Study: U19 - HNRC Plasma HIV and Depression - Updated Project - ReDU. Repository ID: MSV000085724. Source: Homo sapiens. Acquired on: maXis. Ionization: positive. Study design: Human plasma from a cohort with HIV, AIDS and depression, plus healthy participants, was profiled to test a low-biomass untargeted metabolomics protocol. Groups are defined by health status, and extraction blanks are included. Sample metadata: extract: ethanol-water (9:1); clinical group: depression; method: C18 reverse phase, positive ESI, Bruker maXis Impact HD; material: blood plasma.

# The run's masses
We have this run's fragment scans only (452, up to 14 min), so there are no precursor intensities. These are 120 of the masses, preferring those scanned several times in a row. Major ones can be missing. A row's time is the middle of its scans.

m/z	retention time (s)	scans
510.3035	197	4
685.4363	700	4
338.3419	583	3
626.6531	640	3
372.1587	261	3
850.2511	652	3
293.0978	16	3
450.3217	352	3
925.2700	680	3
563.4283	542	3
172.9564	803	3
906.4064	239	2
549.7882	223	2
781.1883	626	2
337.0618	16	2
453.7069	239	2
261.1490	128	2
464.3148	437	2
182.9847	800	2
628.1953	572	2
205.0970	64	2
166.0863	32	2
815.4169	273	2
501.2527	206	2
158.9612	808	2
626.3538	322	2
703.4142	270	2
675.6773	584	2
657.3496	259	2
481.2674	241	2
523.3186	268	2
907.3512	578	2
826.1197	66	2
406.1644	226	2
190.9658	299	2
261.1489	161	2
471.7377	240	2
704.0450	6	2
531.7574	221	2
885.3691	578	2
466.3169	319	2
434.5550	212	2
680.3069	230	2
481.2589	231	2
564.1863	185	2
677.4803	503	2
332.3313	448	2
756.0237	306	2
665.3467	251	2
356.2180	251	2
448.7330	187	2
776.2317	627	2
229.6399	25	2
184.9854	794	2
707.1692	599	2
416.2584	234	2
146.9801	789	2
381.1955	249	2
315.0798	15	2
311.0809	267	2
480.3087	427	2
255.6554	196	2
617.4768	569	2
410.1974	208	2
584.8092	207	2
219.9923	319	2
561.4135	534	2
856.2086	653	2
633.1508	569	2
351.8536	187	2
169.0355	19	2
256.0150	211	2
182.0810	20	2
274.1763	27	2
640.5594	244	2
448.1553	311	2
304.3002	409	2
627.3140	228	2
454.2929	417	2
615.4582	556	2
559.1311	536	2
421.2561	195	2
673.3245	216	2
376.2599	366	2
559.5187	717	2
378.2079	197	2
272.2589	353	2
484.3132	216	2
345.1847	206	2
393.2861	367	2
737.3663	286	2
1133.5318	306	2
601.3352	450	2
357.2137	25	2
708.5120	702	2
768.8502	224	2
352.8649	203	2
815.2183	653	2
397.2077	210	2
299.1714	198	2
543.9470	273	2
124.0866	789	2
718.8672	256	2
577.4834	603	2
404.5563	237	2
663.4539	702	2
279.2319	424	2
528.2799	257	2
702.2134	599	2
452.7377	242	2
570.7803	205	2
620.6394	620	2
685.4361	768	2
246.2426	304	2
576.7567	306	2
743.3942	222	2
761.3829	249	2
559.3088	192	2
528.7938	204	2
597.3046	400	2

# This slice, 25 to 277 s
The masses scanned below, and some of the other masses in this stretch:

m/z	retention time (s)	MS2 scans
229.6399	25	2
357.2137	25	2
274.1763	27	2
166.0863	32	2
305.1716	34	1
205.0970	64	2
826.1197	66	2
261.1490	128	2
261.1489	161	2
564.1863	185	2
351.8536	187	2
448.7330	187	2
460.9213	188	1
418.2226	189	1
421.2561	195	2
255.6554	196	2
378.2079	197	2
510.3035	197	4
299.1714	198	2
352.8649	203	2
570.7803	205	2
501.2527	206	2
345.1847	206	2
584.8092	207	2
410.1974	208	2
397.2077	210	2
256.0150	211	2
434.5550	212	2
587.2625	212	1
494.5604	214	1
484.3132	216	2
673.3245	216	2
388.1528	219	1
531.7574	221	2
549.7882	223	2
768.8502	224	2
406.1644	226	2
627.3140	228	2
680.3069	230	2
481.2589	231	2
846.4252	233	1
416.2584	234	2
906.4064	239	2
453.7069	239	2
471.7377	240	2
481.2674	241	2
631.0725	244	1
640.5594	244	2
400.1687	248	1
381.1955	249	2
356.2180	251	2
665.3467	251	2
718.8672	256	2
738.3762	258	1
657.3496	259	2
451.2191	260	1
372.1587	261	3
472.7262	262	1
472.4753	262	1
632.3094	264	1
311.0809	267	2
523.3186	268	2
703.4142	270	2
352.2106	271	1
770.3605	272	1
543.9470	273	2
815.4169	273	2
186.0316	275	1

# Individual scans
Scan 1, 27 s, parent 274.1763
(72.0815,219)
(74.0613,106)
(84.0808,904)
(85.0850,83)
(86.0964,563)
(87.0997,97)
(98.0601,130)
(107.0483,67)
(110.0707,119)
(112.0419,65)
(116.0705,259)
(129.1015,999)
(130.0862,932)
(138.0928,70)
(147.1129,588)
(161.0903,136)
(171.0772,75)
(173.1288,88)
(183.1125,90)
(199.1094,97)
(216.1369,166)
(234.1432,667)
Assigned product ions: 147.1129 C6H15N2O2+, 130.0862 C6H12NO2+, 129.1015 C6H13N2O+, 116.0705 C5H10NO2+, 86.0964 C5H12N+, 84.0808 C5H10N+. Likely formula C12H23N3O4 ([M+H]+, ion C12H24N3O4+). Estimated probability 0.76.

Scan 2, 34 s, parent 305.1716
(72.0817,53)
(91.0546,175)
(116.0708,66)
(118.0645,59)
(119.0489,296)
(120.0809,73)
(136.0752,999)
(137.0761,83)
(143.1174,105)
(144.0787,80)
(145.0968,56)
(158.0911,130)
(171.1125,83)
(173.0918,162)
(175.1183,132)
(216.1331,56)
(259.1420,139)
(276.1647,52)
Low-mass fragments fit 173.0918 C7H13N2O3+, 171.1125 C8H15N2O2+, 118.0645 C8H8N+, 116.0708 C5H10NO2+, 91.0546 C7H7+. Candidate ion formulas, none certain: C13H25N2O6+, score 0.19.

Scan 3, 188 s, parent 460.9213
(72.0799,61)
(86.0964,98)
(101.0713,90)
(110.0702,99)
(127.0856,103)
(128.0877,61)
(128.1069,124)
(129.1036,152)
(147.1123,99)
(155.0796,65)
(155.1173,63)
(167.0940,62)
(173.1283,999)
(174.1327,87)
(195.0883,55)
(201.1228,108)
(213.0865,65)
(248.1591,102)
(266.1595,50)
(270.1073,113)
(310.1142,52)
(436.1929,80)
Low-mass fragments fit 173.1283 C8H17N2O2+, 147.1123 C6H15N2O2+, 128.1069 C7H14NO+, 101.0713 C4H9N2O+, 86.0964 C5H12N+.

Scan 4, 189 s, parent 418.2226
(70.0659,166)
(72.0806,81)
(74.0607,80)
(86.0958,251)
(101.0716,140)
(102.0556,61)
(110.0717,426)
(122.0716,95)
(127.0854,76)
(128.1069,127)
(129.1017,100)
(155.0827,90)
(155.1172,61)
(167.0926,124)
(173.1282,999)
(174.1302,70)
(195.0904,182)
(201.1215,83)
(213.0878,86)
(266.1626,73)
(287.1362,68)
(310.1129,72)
Low-mass fragments fit 173.1282 C8H17N2O2+, 167.0926 C7H11N4O+, 128.1069 C7H14NO+, 86.0958 C5H12N+, 72.0806 C4H10N+.

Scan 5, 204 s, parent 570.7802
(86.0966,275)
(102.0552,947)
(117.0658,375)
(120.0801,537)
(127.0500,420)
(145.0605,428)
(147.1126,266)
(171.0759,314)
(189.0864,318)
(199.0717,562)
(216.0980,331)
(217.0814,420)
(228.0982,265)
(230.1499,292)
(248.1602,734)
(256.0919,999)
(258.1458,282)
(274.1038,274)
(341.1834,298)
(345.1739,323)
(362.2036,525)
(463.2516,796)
Low-mass fragments fit 145.0605 C5H9N2O3+, 127.0500 C5H7N2O2+, 120.0801 C8H10N+, 117.0658 C4H9N2O2+, 102.0552 C4H8NO2+.

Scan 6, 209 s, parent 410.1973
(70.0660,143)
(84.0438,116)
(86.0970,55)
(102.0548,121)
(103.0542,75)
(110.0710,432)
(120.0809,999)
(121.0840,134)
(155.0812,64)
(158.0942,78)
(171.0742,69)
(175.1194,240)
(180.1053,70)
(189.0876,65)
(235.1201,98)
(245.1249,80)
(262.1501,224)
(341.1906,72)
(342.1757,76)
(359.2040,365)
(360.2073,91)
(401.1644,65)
Low-mass fragments fit 120.0809 C8H10N+, 110.0710 C5H8N3+, 103.0542 C8H7+, 102.0548 C4H8NO2+, 84.0438 C4H6NO+.

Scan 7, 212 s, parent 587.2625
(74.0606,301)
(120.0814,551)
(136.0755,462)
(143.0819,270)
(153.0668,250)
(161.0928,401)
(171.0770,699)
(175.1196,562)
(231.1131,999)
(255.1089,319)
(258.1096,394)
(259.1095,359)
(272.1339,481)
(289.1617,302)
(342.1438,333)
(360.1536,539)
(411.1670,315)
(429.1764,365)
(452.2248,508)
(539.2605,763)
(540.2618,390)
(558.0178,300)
Low-mass fragments fit 143.0819 C6H11N2O2+, 136.0755 C8H10NO+, 74.0606 C3H8NO+.

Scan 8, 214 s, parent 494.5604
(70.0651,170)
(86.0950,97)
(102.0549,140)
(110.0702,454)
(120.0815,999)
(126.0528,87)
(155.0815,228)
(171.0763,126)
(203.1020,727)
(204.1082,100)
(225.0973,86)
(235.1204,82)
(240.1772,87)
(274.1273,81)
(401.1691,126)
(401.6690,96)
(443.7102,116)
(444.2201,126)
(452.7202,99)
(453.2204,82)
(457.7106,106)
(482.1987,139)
Low-mass fragments fit 171.0763 C7H11N2O3+, 155.0815 C7H11N2O2+, 102.0549 C4H8NO2+, 70.0651 C4H8N+.

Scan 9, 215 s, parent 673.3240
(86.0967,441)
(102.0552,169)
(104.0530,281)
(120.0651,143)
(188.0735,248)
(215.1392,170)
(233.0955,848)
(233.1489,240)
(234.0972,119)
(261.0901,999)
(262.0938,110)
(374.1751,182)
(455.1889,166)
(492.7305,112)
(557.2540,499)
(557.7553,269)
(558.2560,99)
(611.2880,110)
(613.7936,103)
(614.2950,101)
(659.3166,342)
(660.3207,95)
Low-mass fragments fit 120.0651 C4H10NO3+, 102.0552 C4H8NO2+, 86.0967 C5H12N+.

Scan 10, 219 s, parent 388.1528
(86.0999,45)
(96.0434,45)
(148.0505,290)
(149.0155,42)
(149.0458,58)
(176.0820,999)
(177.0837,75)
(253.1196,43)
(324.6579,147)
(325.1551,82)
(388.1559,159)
Fragment formulas: 176.0820 C9H10N3O+, 149.0458 C6H5N4O+, 149.0155 C9H6Cl+, 148.0505 C7H6N3O+. [M+H]+ of C19H22ClN5O2; a weak lead is 4'-hydroxytrazodone, O=c1n(CCCN2CCN(c3ccc(O)c(Cl)c3)CC2)nc2ccccn12 or something close to it. Estimated probability 0.52. Class: Diazinanes.
Structure candidates for C19H22ClN5O2 [M+H]+, most likely first:
- 36% 4'-hydroxytrazodone, O=c1n(CCCN2CCN(c3ccc(O)c(Cl)c3)CC2)nc2ccccn12
- 4% O=c1n(CCC[N+]2([O-])CCN(c3cccc(Cl)c3)CC2)nc2ccccn12
- 60% not listed

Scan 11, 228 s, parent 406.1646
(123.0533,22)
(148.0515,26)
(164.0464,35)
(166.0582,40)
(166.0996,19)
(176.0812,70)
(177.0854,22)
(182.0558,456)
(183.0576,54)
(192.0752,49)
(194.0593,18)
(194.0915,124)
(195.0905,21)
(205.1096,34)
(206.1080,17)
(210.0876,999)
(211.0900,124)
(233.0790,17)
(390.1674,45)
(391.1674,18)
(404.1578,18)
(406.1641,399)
Assigned product ions: 210.0876 C9H12N3O3+, 194.0915 C9H12N3O2+, 182.0558 C7H8N3O3+, 176.0812 C9H10N3O+. Best ion formula, uncertain: C19H25ClN5O3+. Estimated probability 0.57.

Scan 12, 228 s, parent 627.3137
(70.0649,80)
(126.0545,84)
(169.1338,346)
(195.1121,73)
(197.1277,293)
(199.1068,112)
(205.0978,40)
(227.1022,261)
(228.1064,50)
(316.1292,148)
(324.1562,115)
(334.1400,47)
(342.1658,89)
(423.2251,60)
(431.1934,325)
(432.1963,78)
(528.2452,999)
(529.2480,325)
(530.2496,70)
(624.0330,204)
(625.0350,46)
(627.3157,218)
Peaks explained: 528.2452 C26H34N5O7+, 169.1338 C9H17N2O+. Likely formula C31H42N6O8 ([M+H]+, ion C31H43N6O8+). Estimated probability 0.97.
Structure candidates for C31H42N6O8 [M+H]+, most likely first:
- 23% CC(C)C(N)C(=O)N1CCCC1C(=O)N1CCCC1C(=O)NC(CCC(=O)O)C(=O)NC(Cc1c[nH]c2ccccc12)C(=O)O (in silico)
- 77% not listed

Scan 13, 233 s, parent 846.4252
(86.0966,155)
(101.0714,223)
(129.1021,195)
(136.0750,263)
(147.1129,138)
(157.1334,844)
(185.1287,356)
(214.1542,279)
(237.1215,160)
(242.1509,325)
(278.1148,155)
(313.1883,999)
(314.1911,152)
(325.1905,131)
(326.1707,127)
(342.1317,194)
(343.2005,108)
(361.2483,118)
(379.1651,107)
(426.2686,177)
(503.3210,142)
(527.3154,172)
Low-mass fragments fit 157.1334 C8H17N2O+, 147.1129 C6H15N2O2+, 129.1021 C6H13N2O+, 101.0714 C4H9N2O+, 86.0966 C5H12N+.

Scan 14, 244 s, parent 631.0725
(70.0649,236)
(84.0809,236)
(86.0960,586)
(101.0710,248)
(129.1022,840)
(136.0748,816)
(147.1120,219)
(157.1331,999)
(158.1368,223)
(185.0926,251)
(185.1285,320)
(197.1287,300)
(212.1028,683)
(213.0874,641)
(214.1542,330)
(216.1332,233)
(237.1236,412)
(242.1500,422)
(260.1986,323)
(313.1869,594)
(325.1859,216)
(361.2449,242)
Low-mass fragments fit 129.1022 C6H13N2O+, 101.0710 C4H9N2O+, 86.0960 C5H12N+, 84.0809 C5H10N+, 70.0649 C4H8N+.

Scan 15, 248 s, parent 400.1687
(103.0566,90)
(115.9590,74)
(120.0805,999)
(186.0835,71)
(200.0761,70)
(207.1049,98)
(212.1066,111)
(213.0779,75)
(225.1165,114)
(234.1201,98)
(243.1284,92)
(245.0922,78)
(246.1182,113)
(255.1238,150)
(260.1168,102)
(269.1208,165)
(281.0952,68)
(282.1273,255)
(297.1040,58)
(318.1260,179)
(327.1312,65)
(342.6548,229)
Tentatively Quetiapine Sulfoxide, [O-][S+]1c2ccccc2N=C(N2CCN(CCOCCO)CC2)c2ccccc21 (C21H25N3O3S, [M+H]+). This scan alone may not settle the call. Estimated probability 0.62.
Structure candidates for C21H25N3O3S [M+H]+, most likely first:
- 62% Quetiapine Sulfoxide, [O-][S+]1c2ccccc2N=C(N2CCN(CCOCCO)CC2)c2ccccc21
- 38% not listed

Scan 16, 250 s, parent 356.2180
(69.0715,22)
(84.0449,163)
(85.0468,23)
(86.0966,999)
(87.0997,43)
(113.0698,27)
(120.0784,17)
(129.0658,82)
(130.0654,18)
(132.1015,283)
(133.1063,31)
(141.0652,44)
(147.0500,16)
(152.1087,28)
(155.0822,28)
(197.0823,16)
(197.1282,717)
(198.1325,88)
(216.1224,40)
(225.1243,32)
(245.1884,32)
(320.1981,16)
Fragments: 197.1282 C10H17N2O2+, 132.1015 C6H14NO2+, 86.0966 C5H12N+. The ion is C17H30N3O5+. Estimated probability 1.00.

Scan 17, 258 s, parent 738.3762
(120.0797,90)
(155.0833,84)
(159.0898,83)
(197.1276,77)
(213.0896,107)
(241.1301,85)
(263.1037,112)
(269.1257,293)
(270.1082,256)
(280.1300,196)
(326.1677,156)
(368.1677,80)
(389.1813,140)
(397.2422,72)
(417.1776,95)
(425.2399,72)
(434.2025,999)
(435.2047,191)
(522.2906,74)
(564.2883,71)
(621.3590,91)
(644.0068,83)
No annotation.

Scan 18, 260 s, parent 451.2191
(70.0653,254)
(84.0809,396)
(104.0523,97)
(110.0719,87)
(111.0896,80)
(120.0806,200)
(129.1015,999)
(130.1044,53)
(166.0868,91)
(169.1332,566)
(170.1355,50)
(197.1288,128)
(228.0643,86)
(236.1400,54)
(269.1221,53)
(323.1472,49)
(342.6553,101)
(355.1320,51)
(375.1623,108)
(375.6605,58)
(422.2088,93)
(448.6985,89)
Low-mass fragments fit 169.1332 C9H17N2O+, 166.0868 C9H12NO2+, 120.0806 C8H10N+, 84.0809 C5H10N+, 70.0653 C4H8N+.

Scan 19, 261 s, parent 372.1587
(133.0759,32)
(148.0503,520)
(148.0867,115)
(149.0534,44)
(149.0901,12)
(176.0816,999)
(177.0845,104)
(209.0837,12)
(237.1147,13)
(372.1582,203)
Peaks explained: 176.0816 C9H10N3O+, 148.0867 C8H10N3+, 148.0503 C7H6N3O+, 133.0759 C8H9N2+. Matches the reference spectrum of Trazodone. Formula C19H22ClN5O, ion [M+H]+, structure n12ccccc1nn(CCCN1CCN(c3cccc(Cl)c3)CC1)c2=O.

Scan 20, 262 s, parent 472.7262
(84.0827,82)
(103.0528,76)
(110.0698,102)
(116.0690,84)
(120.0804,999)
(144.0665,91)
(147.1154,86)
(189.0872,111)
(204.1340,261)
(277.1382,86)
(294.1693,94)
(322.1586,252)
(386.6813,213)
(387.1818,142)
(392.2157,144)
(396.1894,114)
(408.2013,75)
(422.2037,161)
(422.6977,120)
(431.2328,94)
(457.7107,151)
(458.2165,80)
Low-mass fragments fit 120.0804 C8H10N+.

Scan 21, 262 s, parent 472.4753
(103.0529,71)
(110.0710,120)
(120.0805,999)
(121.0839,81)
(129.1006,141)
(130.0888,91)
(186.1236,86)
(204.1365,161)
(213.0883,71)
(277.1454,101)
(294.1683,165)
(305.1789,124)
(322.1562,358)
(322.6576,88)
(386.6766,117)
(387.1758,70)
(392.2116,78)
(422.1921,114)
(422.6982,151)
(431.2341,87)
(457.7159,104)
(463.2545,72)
Low-mass fragments fit 120.0805 C8H10N+, 110.0710 C5H8N3+.

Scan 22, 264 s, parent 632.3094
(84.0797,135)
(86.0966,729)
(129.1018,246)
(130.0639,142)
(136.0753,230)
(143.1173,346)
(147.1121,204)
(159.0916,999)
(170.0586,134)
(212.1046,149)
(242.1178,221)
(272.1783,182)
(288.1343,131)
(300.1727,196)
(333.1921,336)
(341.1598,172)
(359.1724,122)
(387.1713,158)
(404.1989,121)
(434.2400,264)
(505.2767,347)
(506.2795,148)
Low-mass fragments fit 159.0916 C10H11N2+, 147.1121 C6H15N2O2+, 136.0753 C8H10NO+, 129.1018 C6H13N2O+, 86.0966 C5H12N+.

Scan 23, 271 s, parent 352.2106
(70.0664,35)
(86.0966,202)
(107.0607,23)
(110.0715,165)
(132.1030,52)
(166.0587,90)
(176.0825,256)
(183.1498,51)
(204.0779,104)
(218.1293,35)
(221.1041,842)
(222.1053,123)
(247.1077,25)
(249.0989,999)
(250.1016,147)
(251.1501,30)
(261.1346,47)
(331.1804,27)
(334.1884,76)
Low-mass fragments fit 110.0715 C5H8N3+, 86.0966 C5H12N+. Candidate ion formulas, none certain: C19H30NO5+, score 0.13.

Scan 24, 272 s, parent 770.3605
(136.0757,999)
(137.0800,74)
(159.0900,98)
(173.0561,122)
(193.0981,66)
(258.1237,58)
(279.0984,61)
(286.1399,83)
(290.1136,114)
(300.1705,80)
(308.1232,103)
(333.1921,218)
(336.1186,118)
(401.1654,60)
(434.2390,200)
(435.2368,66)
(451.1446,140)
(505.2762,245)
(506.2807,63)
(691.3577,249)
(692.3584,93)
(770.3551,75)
Low-mass fragments fit 173.0561 C6H9N2O4+, 136.0757 C8H10NO+.

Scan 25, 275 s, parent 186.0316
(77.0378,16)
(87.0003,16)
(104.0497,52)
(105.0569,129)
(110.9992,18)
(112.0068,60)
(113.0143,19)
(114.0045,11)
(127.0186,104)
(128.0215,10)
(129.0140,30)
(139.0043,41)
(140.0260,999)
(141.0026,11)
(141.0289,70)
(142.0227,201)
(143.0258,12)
Losses from the precursor: CH2O2 to 140.0260. Assigned product ions: 140.0260 C7H7ClN+, 104.0497 C7H6N+. Tentatively 2-(4-chloroanilino)acetic acid, O=C(O)CNc1ccc(Cl)cc1 (C8H8ClNO2, [M+H]+). Estimated probability 0.67. Class: Carboxylic acids and derivatives.
Structure candidates for C8H8ClNO2 [M+H]+, most likely first:
- 67% 2-(4-chloroanilino)acetic acid, O=C(O)CNc1ccc(Cl)cc1
- 33% not listed

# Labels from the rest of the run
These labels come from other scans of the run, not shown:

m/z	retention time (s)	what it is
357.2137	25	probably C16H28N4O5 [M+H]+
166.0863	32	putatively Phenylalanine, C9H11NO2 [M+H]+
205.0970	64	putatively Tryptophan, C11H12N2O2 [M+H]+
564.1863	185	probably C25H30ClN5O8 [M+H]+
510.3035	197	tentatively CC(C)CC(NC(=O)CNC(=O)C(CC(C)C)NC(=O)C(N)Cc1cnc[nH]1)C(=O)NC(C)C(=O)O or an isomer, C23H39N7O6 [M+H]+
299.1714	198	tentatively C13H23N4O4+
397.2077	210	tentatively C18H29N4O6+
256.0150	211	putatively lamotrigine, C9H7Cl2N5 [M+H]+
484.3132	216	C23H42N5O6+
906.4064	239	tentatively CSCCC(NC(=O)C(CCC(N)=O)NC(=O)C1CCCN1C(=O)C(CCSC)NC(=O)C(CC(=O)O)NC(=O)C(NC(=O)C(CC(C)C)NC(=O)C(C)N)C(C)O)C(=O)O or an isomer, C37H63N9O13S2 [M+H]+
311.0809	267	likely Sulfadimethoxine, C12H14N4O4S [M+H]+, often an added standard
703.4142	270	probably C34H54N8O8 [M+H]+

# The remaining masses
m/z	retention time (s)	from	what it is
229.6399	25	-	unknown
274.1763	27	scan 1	probably C12H23N3O4 [M+H]+
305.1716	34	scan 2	unknown
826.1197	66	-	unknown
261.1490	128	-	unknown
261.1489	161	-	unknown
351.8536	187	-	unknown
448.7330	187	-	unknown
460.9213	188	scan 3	unknown
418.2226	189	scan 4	unknown
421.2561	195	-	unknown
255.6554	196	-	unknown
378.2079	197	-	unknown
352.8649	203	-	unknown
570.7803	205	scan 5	unknown
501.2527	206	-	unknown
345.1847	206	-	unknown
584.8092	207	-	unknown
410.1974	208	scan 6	unknown
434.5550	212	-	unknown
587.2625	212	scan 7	unknown
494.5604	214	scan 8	unknown
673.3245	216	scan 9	unknown
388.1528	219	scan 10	tentatively 4'-hydroxytrazodone or an isomer, C19H22ClN5O2 [M+H]+
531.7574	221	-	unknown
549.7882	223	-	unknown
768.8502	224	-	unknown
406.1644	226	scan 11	tentatively C19H25ClN5O3+
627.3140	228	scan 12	probably C31H42N6O8 [M+H]+
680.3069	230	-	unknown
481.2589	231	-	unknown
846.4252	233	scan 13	unknown
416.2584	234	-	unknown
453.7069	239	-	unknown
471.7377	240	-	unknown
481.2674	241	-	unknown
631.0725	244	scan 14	unknown
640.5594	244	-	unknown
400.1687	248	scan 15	tentatively Quetiapine Sulfoxide, C21H25N3O3S [M+H]+
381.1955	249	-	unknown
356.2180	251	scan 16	C17H30N3O5+
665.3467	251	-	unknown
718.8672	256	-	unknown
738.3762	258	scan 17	unknown
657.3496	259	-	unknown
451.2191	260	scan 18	unknown
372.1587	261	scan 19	putatively Trazodone, C19H22ClN5O [M+H]+
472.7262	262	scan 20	unknown
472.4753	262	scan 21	unknown
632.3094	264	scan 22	unknown
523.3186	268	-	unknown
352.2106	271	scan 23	unknown
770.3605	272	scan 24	unknown
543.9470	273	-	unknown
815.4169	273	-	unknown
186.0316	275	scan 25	tentatively 2-(4-chloroanilino)acetic acid, C8H8ClNO2 [M+H]+, often an added standard